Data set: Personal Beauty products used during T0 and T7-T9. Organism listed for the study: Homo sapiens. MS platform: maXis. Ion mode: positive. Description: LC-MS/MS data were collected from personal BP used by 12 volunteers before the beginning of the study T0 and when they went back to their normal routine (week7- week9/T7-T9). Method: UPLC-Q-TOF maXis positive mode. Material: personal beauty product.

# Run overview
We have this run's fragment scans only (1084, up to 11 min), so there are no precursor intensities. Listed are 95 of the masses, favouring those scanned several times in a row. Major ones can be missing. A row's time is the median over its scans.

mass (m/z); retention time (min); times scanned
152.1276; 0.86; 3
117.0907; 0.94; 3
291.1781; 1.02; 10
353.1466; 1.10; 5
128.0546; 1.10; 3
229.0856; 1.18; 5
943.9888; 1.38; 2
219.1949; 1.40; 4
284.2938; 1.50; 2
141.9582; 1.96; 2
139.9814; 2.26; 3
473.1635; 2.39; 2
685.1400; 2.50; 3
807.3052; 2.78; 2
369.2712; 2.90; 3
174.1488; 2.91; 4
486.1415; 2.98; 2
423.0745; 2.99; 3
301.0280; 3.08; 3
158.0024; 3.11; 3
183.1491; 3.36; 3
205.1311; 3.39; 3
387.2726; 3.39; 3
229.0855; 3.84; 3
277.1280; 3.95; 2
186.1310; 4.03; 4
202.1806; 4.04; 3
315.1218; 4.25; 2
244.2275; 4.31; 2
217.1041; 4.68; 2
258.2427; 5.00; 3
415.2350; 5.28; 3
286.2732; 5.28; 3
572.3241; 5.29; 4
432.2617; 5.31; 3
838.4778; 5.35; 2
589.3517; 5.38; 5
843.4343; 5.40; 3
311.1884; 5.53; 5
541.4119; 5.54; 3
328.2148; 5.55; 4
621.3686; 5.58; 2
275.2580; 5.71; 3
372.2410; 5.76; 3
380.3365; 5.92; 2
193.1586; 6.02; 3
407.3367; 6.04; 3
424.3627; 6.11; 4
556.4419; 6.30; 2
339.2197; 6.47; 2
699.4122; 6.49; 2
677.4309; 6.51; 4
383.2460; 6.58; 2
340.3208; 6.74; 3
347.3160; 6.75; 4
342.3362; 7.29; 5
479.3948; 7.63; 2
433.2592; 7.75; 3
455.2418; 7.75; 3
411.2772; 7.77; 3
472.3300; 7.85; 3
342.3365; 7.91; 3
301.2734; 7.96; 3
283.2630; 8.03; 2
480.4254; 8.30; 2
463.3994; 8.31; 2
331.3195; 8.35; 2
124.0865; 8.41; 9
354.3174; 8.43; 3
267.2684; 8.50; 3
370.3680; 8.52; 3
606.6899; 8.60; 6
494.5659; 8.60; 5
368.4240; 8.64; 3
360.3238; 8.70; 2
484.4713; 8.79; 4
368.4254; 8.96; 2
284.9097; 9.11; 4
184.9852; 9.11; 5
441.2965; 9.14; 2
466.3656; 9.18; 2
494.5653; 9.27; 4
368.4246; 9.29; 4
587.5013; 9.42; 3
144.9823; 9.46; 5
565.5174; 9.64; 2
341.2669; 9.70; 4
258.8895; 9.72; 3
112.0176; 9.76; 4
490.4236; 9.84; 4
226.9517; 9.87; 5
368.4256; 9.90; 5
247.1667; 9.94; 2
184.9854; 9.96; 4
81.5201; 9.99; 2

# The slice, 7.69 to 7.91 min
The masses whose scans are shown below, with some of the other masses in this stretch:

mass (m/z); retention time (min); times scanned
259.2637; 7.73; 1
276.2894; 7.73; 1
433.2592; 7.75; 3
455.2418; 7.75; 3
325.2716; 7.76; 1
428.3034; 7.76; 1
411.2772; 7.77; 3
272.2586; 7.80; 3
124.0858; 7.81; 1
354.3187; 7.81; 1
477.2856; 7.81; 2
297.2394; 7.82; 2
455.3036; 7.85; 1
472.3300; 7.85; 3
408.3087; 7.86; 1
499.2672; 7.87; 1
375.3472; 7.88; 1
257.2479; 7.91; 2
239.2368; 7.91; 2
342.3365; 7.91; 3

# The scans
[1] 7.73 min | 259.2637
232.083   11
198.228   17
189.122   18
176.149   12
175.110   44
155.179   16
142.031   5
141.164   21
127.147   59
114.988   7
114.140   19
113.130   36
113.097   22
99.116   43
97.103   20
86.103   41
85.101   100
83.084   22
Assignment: Best ion formula, uncertain: C16H35O2+.
Chance of each structure for C16H34O2 [M+H]+: 3,3-dibutyloctane-1,8-diol, CCCCC(CCO)(CCCC)CCCCCO: 0.11 | hexadecane-1,2-diol, CCCCCCCCCCCCCCC(O)CO: 0.04 | something else: 0.85
Peak formulas, by exact mass: 85.101 = C6H13+ | 99.116 = C7H15+ | 113.097 = C7H13O+ | 127.147 = C9H19+ | 141.164 = C10H21+ | 155.179 = C11H23+

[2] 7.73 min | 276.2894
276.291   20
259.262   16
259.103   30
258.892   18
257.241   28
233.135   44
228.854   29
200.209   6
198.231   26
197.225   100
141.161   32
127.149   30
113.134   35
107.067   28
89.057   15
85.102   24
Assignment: Best ion formula, uncertain: C16H38NO2+. This ion alone may not settle the call. Much of the strong signal is not assigned to this ion.

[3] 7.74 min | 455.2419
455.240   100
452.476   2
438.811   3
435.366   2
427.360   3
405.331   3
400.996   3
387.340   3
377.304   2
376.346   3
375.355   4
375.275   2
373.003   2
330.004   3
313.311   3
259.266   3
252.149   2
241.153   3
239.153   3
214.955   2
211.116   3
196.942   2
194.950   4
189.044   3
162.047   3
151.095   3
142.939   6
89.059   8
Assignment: Mass differences fit HPO3 to 375.275. By mass alone: 89.059 C4H9O2+. Possible markers: 89.059 (polyethylene glycol unit).

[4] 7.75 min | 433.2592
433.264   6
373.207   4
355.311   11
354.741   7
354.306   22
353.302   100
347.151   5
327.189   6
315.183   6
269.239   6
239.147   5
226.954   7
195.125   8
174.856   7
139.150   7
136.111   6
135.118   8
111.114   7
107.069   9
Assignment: Mass differences fit SO3 to 353.302. By mass alone: 135.118 C10H15+, 107.069 C4H11O3+.

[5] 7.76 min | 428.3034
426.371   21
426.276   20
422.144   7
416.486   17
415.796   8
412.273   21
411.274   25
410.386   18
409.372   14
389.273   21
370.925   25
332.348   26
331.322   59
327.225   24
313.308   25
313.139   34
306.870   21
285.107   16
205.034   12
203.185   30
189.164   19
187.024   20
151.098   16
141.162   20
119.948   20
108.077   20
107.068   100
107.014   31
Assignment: Mass differences fit NH3 to 411.274. By mass alone: 141.162 C10H21+.

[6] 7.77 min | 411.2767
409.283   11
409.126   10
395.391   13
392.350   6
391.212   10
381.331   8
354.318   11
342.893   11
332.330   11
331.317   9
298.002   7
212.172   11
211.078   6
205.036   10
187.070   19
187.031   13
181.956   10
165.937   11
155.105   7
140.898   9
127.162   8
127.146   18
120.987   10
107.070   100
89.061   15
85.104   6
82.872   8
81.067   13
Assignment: By mass alone: 107.070 C4H11O3+, 89.061 C4H9O2+. Possible markers: 89.061 (polyethylene glycol unit).

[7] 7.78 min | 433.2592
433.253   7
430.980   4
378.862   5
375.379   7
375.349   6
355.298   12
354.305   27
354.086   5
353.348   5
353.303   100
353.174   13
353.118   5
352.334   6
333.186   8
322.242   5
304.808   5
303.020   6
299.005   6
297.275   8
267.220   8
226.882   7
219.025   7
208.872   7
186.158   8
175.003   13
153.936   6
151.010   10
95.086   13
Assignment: Best ion formula, uncertain: C20H42NaO6S+.
Chance of each structure for C20H42O6S [M+Na]+: 2-(2-hexadecoxyethoxy)ethyl hydrogen sulfate, CCCCCCCCCCCCCCCCOCCOCCOS(=O)(=O)O: 0.38 | something else: 0.62
Peak formulas, by exact mass: 95.086 = C7H11+ | 353.303 = C20H42NaO3+

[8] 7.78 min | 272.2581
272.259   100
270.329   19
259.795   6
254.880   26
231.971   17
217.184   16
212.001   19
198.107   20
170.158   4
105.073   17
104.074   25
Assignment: Best ion formula, uncertain: C16H34NO2+. Much of the strong signal is not assigned to this ion.

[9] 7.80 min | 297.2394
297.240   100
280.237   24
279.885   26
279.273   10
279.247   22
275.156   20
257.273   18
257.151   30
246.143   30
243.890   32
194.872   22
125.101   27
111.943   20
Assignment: Best ion formula, uncertain: C16H34NaO3+. This ion alone may not settle the call. Much of the strong signal is not assigned to this ion.

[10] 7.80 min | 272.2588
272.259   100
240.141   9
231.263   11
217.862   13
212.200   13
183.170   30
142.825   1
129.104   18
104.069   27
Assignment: Best ion formula, uncertain: C16H34NO2+.

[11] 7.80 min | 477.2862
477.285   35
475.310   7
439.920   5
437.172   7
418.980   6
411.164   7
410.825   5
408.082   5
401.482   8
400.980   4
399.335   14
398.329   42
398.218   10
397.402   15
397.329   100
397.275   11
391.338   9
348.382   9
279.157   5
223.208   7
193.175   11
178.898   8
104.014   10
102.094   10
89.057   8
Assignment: C22H46NaO7S+; most likely C22H46O7S as [M+Na]+. No structure assigned. Likely class: Organic sulfuric acids and derivatives. This scan alone may not settle the call.
Chance of each structure for C22H46O7S [M+Na]+: 2-[2-(2-hexadecoxyethoxy)ethoxy]ethyl hydrogen sulfate, CCCCCCCCCCCCCCCCOCCOCCOCCOS(=O)(=O)O: 0.37 | something else: 0.63
Peak formulas, by exact mass: 397.275 = C21H42NaO3S+ | 397.329 = C22H46NaO4+ | 477.285 = C22H46NaO7S+ (precursor)

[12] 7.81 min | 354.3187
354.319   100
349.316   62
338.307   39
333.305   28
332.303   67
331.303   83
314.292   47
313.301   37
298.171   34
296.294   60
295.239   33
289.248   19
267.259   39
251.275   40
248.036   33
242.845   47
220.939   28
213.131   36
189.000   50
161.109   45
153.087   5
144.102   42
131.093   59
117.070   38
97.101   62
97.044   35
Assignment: By mass alone: 117.070 C9H9+, 97.101 C7H13+.

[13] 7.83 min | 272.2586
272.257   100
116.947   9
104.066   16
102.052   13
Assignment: Best ion formula, uncertain: C16H34NO2+.

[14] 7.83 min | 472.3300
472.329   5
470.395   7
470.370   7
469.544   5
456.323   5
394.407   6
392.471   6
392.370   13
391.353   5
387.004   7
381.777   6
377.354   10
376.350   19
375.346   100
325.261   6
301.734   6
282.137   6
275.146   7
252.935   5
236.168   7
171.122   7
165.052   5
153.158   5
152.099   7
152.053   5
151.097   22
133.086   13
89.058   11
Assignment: Appears at about the same time as scan 11, and the two masses fit one molecule, C22H46O7S, as [M+Na]+ there and [M+NH4]+ here. So this ion is probably C22H50NO7S+.
Peak formulas, by exact mass: 133.086 = C6H13O3+ | 151.097 = C6H15O4+ | 152.053 = C8H10NS+ | 171.122 = C10H19S+ | 236.168 = C11H26NO2S+ | 375.346 = C22H47O4+ | 472.329 = C22H50NO7S+ (precursor)

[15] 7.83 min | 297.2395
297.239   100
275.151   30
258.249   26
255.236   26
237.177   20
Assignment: Best ion formula, uncertain: C16H34NaO3+. This ion alone may not settle the call.

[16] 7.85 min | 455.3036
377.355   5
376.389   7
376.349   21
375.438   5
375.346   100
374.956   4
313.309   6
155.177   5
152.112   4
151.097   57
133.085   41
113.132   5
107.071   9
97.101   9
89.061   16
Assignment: Elutes with scan 11, and together they fit one molecule, C22H46O7S, as [M+Na]+ there and [M+H]+ here. That would make the ion C22H47O7S+.
Chance of each structure for C22H46O7S [M+H]+: 2-[2-(2-hexadecoxyethoxy)ethoxy]ethyl hydrogen sulfate, CCCCCCCCCCCCCCCCOCCOCCOCCOS(=O)(=O)O: 0.46 | something else: 0.54
Peak formulas, by exact mass: 89.061 = C4H9O2+ | 97.101 = C7H13+ | 107.071 = C4H11O3+ | 113.132 = C8H17+ | 133.085 = C6H13O3+ | 151.097 = C6H15O4+ | 313.309 = C20H41O2+ | 375.346 = C22H47O4+

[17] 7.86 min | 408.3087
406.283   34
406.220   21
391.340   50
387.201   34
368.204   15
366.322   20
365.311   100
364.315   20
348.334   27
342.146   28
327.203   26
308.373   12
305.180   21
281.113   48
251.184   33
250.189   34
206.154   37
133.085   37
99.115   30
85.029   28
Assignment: By mass alone: 99.115 C7H15+, 85.029 C4H5O2+.

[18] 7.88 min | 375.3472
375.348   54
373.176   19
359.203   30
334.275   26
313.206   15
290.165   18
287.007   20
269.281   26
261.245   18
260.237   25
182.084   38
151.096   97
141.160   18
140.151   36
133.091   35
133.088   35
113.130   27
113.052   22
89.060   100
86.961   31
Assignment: [M+H]+ of C22H46O4; a weak lead is 2-[2-(2-hexadecoxyethoxy)ethoxy]ethanol, CCCCCCCCCCCCCCCCOCCOCCOCCO or something close to it.

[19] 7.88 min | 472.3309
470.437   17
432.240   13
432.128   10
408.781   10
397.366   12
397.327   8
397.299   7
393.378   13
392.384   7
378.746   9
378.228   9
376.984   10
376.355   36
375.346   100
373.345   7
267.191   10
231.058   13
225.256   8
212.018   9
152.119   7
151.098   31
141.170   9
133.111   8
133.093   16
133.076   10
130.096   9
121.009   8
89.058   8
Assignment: Appears at about the same time as scan 11, and the two masses fit one molecule, C22H46O7S, as [M+Na]+ there and [M+NH4]+ here. So this ion is probably C22H50NO7S+.
Peak formulas, by exact mass: 225.256 = C16H33+ | 375.346 = C22H47O4+

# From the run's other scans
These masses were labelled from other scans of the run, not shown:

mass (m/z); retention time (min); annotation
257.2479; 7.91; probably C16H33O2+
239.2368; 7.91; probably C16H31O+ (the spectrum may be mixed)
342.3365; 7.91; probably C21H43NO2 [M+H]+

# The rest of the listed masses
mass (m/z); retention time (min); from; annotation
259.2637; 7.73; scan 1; tentatively C16H35O2+
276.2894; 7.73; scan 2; tentatively C16H38NO2+ (the spectrum may be mixed)
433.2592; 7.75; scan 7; tentatively C20H42NaO6S+
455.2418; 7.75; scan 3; unknown
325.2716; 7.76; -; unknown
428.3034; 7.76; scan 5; unknown
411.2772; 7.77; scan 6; unknown
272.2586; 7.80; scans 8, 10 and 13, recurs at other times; tentatively C16H34NO2+ (the spectrum may be mixed) (perhaps background, or a peak's tail)
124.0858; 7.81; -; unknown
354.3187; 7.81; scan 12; unknown
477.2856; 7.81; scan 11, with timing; probably [M+Na]+ of the molecule that gives 455.3036 (C22H46O7S)
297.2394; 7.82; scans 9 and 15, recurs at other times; tentatively C16H34NaO3+ (the spectrum may be mixed) (perhaps background, or a peak's tail)
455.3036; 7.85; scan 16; probably C22H46O7S [M+H]+
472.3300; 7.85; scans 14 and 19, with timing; probably [M+NH4]+ of the molecule that gives 455.3036 (C22H46O7S)
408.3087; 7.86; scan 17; unknown
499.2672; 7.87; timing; probably [M+2Na-H]+ of the molecule that gives 455.3036 (C22H46O7S)
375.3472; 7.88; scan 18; tentatively 2-[2-(2-hexadecoxyethoxy)ethoxy]ethanol or an isomer, C22H46O4 [M+H]+, usually a lab contaminant

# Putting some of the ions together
- At 7.85 min, 4 masses probably come from one molecule, C22H46O7S: 455.3036 [M+H]+, 477.2856 [M+Na]+, 472.3300 [M+NH4]+ and 499.2672 [M+2Na-H]+.